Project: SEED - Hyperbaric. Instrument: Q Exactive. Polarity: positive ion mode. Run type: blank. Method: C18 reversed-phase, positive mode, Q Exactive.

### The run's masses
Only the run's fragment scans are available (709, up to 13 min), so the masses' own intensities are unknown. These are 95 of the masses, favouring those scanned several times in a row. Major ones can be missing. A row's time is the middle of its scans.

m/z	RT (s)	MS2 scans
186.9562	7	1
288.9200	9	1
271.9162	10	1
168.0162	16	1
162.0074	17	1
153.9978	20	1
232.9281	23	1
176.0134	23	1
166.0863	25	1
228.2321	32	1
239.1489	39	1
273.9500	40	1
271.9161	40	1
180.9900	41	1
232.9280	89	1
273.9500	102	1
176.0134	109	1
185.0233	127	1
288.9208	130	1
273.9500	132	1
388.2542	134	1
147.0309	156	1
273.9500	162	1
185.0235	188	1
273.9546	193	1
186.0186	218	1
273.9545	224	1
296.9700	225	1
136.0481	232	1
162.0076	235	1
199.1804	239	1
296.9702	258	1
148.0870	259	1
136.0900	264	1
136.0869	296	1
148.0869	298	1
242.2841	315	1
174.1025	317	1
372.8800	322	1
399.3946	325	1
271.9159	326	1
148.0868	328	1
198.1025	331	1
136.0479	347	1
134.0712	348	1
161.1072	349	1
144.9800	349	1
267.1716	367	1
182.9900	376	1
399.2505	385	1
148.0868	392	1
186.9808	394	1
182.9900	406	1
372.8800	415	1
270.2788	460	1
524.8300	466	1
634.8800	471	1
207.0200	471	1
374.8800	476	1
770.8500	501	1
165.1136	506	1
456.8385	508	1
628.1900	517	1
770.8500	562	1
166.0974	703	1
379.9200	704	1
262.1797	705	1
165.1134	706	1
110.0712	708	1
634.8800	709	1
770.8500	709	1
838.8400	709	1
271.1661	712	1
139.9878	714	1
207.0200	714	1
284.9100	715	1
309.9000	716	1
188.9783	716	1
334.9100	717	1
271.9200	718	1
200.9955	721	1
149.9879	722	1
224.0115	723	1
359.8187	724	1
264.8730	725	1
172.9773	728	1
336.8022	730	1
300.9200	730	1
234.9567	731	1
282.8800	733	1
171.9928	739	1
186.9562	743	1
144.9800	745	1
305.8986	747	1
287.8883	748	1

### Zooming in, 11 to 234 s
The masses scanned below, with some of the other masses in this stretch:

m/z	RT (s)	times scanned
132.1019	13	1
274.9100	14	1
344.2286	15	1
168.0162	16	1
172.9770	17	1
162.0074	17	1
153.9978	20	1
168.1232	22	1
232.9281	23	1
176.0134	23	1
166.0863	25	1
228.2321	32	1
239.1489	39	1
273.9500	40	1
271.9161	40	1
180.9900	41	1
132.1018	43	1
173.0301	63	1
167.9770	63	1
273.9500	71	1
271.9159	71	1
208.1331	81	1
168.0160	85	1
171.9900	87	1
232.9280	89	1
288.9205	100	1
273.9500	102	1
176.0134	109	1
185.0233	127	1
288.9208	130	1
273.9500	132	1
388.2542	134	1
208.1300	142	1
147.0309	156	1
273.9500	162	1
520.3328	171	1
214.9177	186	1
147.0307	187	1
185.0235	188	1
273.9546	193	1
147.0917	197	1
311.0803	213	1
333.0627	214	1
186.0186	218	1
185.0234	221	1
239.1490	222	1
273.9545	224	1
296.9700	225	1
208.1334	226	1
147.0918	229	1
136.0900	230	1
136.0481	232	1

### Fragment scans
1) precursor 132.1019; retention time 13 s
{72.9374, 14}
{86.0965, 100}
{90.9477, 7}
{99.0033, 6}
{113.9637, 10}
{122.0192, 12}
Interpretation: Likely formula C6H13NO2 ([M+H]+, ion C6H14NO2+).
Peaks: 86.0965: C5H12N+ (loss of CH2O2)
Possible structures for C6H13NO2 [M+H]+ (probability): 0.29 Leucine, CC(C)CC(N)C(=O)O | 0.12 Isoleucine, CCC(C)C(N)C(=O)O | 0.05 Norleucine, CCCCC(N)C(=O)O | 0.54 something else

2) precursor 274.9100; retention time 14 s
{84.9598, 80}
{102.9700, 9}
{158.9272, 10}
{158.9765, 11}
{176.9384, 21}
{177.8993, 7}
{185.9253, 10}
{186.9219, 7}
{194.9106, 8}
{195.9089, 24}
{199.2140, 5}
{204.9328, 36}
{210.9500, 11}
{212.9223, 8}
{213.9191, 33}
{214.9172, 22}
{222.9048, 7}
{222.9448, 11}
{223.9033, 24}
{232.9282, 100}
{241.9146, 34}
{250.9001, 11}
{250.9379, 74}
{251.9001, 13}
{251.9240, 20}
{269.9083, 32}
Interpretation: Reads as inorganic or metal-containing ion.

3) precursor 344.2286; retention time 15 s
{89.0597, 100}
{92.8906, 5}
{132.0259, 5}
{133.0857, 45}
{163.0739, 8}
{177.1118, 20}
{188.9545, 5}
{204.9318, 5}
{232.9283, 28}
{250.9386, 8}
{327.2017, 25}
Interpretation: heptaethylene glycol, OCCOCCOCCOCCOCCOCCOCCO or a close isomer (C14H30O8, [M+NH4]+).
Peaks: 89.0597: C4H9O2+ | 133.0857: C6H13O3+ | 177.1118: C8H17O4+ | 327.2017: C14H31O8+ (loss of NH3)
Possible structures for C14H30O8 [M+NH4]+ (probability): 0.46 heptaethylene glycol, OCCOCCOCCOCCOCCOCCOCCO | 0.54 something else

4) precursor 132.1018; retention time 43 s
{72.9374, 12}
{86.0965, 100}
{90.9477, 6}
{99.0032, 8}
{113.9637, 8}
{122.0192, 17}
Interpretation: Likely formula C6H13NO2 ([M+H]+, ion C6H14NO2+). Class: Carboxylic acids and derivatives.
Peaks: 86.0965: C5H12N+ (loss of CH2O2)
Possible structures for C6H13NO2 [M+H]+ (probability): 0.29 Leucine, CC(C)CC(N)C(=O)O | 0.12 Isoleucine, CCC(C)C(N)C(=O)O | 0.05 Norleucine, CCCCC(N)C(=O)O | 0.54 something else

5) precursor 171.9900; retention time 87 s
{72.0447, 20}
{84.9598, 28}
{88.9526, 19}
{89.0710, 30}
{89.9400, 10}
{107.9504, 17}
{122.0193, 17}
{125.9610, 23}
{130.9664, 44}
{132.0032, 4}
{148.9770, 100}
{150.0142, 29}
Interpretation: Likely iron adduct ion: FeC2H9N2O2Na+.

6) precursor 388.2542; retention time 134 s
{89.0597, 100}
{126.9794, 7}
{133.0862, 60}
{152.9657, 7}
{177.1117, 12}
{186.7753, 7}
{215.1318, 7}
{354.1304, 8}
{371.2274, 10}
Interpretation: Octaethylene glycol, OCCOCCOCCOCCOCCOCCOCCOCCO or a close isomer (C16H34O9, [M+NH4]+). Class: Organooxygen compounds.
Peaks: 89.0597: C4H9O2+ | 133.0862: C6H13O3+ | 177.1117: C8H17O4+ | 371.2274: C16H35O9+ (loss of NH3)
Possible structures for C16H34O9 [M+NH4]+ (probability): 0.44 Octaethylene glycol, OCCOCCOCCOCCOCCOCCOCCOCCO | 0.56 something else

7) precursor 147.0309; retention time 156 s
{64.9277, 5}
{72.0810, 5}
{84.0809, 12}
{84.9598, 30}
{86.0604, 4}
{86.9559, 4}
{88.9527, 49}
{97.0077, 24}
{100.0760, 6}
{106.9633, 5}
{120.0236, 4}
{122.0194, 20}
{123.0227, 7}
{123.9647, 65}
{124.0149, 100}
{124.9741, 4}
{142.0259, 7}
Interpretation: No annotation.

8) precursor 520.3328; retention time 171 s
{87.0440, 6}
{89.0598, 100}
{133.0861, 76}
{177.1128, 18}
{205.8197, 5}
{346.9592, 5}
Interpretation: Best structure, with high confidence: undecaethylene glycol, OCCOCCOCCOCCOCCOCCOCCOCCOCCOCCOCCO (C22H46O12, [M+NH4]+). Class: Organooxygen compounds.
Peaks: 87.0440: C4H7O2+ | 89.0598: C4H9O2+ from *CCOCCO | 133.0861: C6H13O3+ from *CCOCCOCCO | 177.1128: C8H17O4+ from *CCOCCOCCOCCO
Possible structures for C22H46O12 [M+NH4]+ (probability): 0.96 undecaethylene glycol, OCCOCCOCCOCCOCCOCCOCCOCCOCCOCCOCCO | 0.04 something else

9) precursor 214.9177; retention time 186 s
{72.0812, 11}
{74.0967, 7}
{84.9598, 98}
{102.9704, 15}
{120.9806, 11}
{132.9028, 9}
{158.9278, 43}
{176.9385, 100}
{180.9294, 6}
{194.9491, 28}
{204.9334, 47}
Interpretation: Reads as inorganic or metal-containing ion.

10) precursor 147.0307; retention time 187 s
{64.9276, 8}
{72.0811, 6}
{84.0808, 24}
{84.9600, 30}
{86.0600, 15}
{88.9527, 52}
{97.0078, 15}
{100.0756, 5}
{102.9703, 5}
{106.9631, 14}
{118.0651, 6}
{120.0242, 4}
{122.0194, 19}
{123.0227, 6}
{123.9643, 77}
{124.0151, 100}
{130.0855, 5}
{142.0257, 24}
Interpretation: Unknown.

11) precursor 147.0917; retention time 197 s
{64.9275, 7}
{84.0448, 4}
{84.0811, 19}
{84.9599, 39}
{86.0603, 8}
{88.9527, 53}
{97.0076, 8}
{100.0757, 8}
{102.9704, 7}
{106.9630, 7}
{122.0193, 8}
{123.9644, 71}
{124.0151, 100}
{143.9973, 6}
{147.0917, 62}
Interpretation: Ion formula probably C9H11N2+. This spectrum alone may not be enough to confirm it. Much of the strong signal is not assigned to this ion.

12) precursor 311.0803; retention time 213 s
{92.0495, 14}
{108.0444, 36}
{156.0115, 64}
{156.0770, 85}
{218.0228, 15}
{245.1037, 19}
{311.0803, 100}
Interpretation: Putatively Sulfadimethoxine (C12H14N4O4S, [M+H]+): COc1cc(NS(=O)(=O)c2ccc(N)cc2)nc(OC)n1. Class: Benzene and substituted derivatives.
Peaks: 92.0495: C6H6N+ from *c1ccc(N)cc1 | 108.0444: C6H6NO+ | 156.0115: C6H6NO2S+ from *S(=O)(=O)c1ccc(N)cc1 | 156.0770: C6H10N3O2+ from *Nc1cc(OC)nc(OC)n1 | 218.0228: C6H8N3O4S+ from *S(=O)(=O)Nc1cc(OC)nc(OC)n1 | 245.1037: C12H13N4O2+ (loss of H2O2S) | 311.0803: precursor

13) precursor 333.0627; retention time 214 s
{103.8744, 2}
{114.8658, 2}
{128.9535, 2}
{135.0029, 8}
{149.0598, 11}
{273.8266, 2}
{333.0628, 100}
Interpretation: Comes out with scan 12, and the two masses fit one molecule, C12H14N4O4S, as [M+H]+ there and [M+Na]+ here. That would make the ion C12H14N4NaO4S+.

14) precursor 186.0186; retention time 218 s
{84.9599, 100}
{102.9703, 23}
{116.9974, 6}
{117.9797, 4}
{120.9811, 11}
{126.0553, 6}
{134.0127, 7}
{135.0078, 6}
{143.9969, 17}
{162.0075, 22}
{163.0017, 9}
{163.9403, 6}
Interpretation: Likely calcium adduct ion: CaC4H8N3O3+.

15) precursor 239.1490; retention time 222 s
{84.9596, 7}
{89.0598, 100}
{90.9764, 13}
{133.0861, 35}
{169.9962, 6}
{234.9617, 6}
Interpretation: Likely pentaethylene glycol, OCCOCCOCCOCCOCCO or a close isomer (C10H22O6, [M+H]+). Class: Organooxygen compounds.
Peaks: 89.0598: C4H9O2+ | 133.0861: C6H13O3+
Possible structures for C10H22O6 [M+H]+ (probability): 0.44 pentaethylene glycol, OCCOCCOCCOCCOCCO | 0.56 something else

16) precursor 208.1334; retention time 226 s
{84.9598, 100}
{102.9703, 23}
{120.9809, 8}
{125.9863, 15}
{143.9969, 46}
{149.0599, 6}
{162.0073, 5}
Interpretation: Ion formula probably C12H18NO2+. Much of the strong signal is not assigned to this ion.

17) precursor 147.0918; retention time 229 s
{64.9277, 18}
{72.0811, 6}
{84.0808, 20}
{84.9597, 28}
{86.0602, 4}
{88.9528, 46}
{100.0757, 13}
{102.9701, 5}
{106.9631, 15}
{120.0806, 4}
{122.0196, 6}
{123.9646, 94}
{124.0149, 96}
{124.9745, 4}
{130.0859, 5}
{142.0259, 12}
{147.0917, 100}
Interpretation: Ion formula probably C9H11N2+. This spectrum alone may not be enough to confirm it. Much of the strong signal is not assigned to this ion.

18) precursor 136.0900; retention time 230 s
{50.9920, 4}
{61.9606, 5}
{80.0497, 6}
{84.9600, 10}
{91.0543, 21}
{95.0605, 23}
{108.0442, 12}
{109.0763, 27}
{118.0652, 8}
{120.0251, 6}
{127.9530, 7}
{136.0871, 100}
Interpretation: Not annotated.

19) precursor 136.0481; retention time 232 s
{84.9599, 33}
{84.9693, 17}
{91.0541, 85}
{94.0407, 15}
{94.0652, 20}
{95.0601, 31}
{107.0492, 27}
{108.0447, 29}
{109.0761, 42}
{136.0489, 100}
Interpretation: No annotation.

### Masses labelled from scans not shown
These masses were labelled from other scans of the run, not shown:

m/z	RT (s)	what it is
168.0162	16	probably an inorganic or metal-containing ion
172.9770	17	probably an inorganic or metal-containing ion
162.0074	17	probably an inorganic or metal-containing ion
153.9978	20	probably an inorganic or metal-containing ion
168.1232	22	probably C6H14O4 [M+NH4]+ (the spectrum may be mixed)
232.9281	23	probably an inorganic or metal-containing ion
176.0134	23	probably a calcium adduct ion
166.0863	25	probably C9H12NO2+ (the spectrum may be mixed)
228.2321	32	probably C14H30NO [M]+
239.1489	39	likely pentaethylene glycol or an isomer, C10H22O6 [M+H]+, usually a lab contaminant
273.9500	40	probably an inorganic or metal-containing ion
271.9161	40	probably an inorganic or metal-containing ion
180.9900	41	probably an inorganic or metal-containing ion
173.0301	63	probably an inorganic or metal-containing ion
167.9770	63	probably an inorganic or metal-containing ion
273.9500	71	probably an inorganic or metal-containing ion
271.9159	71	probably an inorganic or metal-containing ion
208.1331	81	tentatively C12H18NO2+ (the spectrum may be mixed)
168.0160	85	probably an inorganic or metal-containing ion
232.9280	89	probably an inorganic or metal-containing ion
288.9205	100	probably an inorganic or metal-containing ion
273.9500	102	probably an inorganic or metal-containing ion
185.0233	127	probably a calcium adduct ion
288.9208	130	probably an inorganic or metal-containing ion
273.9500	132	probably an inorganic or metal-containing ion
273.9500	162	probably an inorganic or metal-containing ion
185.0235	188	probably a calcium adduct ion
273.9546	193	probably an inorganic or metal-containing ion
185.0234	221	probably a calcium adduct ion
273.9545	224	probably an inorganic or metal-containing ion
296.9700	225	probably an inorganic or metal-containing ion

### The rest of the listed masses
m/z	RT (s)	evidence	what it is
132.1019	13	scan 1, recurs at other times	probably C6H13NO2 [M+H]+ (perhaps background, or a peak's tail)
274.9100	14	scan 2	probably an inorganic or metal-containing ion
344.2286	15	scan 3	heptaethylene glycol or an isomer, C14H30O8 [M+NH4]+, usually a lab contaminant
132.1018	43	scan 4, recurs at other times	probably C6H13NO2 [M+H]+ (perhaps background, or a peak's tail)
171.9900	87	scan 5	probably an iron adduct ion
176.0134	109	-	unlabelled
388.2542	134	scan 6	Octaethylene glycol or an isomer, C16H34O9 [M+NH4]+, usually a lab contaminant
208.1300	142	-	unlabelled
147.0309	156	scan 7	unlabelled
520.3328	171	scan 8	undecaethylene glycol, C22H46O12 [M+NH4]+, usually a lab contaminant
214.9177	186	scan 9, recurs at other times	probably an inorganic or metal-containing ion (perhaps background, or a peak's tail)
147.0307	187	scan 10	unlabelled
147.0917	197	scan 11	tentatively C9H11N2+ (the spectrum may be mixed)
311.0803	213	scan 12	putatively Sulfadimethoxine, C12H14N4O4S [M+H]+, often an added standard
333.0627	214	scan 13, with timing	probably [M+Na]+ of the molecule that gives 311.0803 (putatively Sulfadimethoxine), often an added standard
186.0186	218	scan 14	probably a calcium adduct ion
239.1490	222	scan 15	likely pentaethylene glycol or an isomer, C10H22O6 [M+H]+, usually a lab contaminant
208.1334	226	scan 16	tentatively C12H18NO2+ (the spectrum may be mixed)
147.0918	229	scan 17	tentatively C9H11N2+ (the spectrum may be mixed)
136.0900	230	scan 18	unlabelled
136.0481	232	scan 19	unlabelled

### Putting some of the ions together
- At 213 s, 2 masses probably come from one molecule, putatively Sulfadimethoxine (C12H14N4O4S), often an added standard: 311.0803 [M+H]+ and 333.0627 [M+Na]+.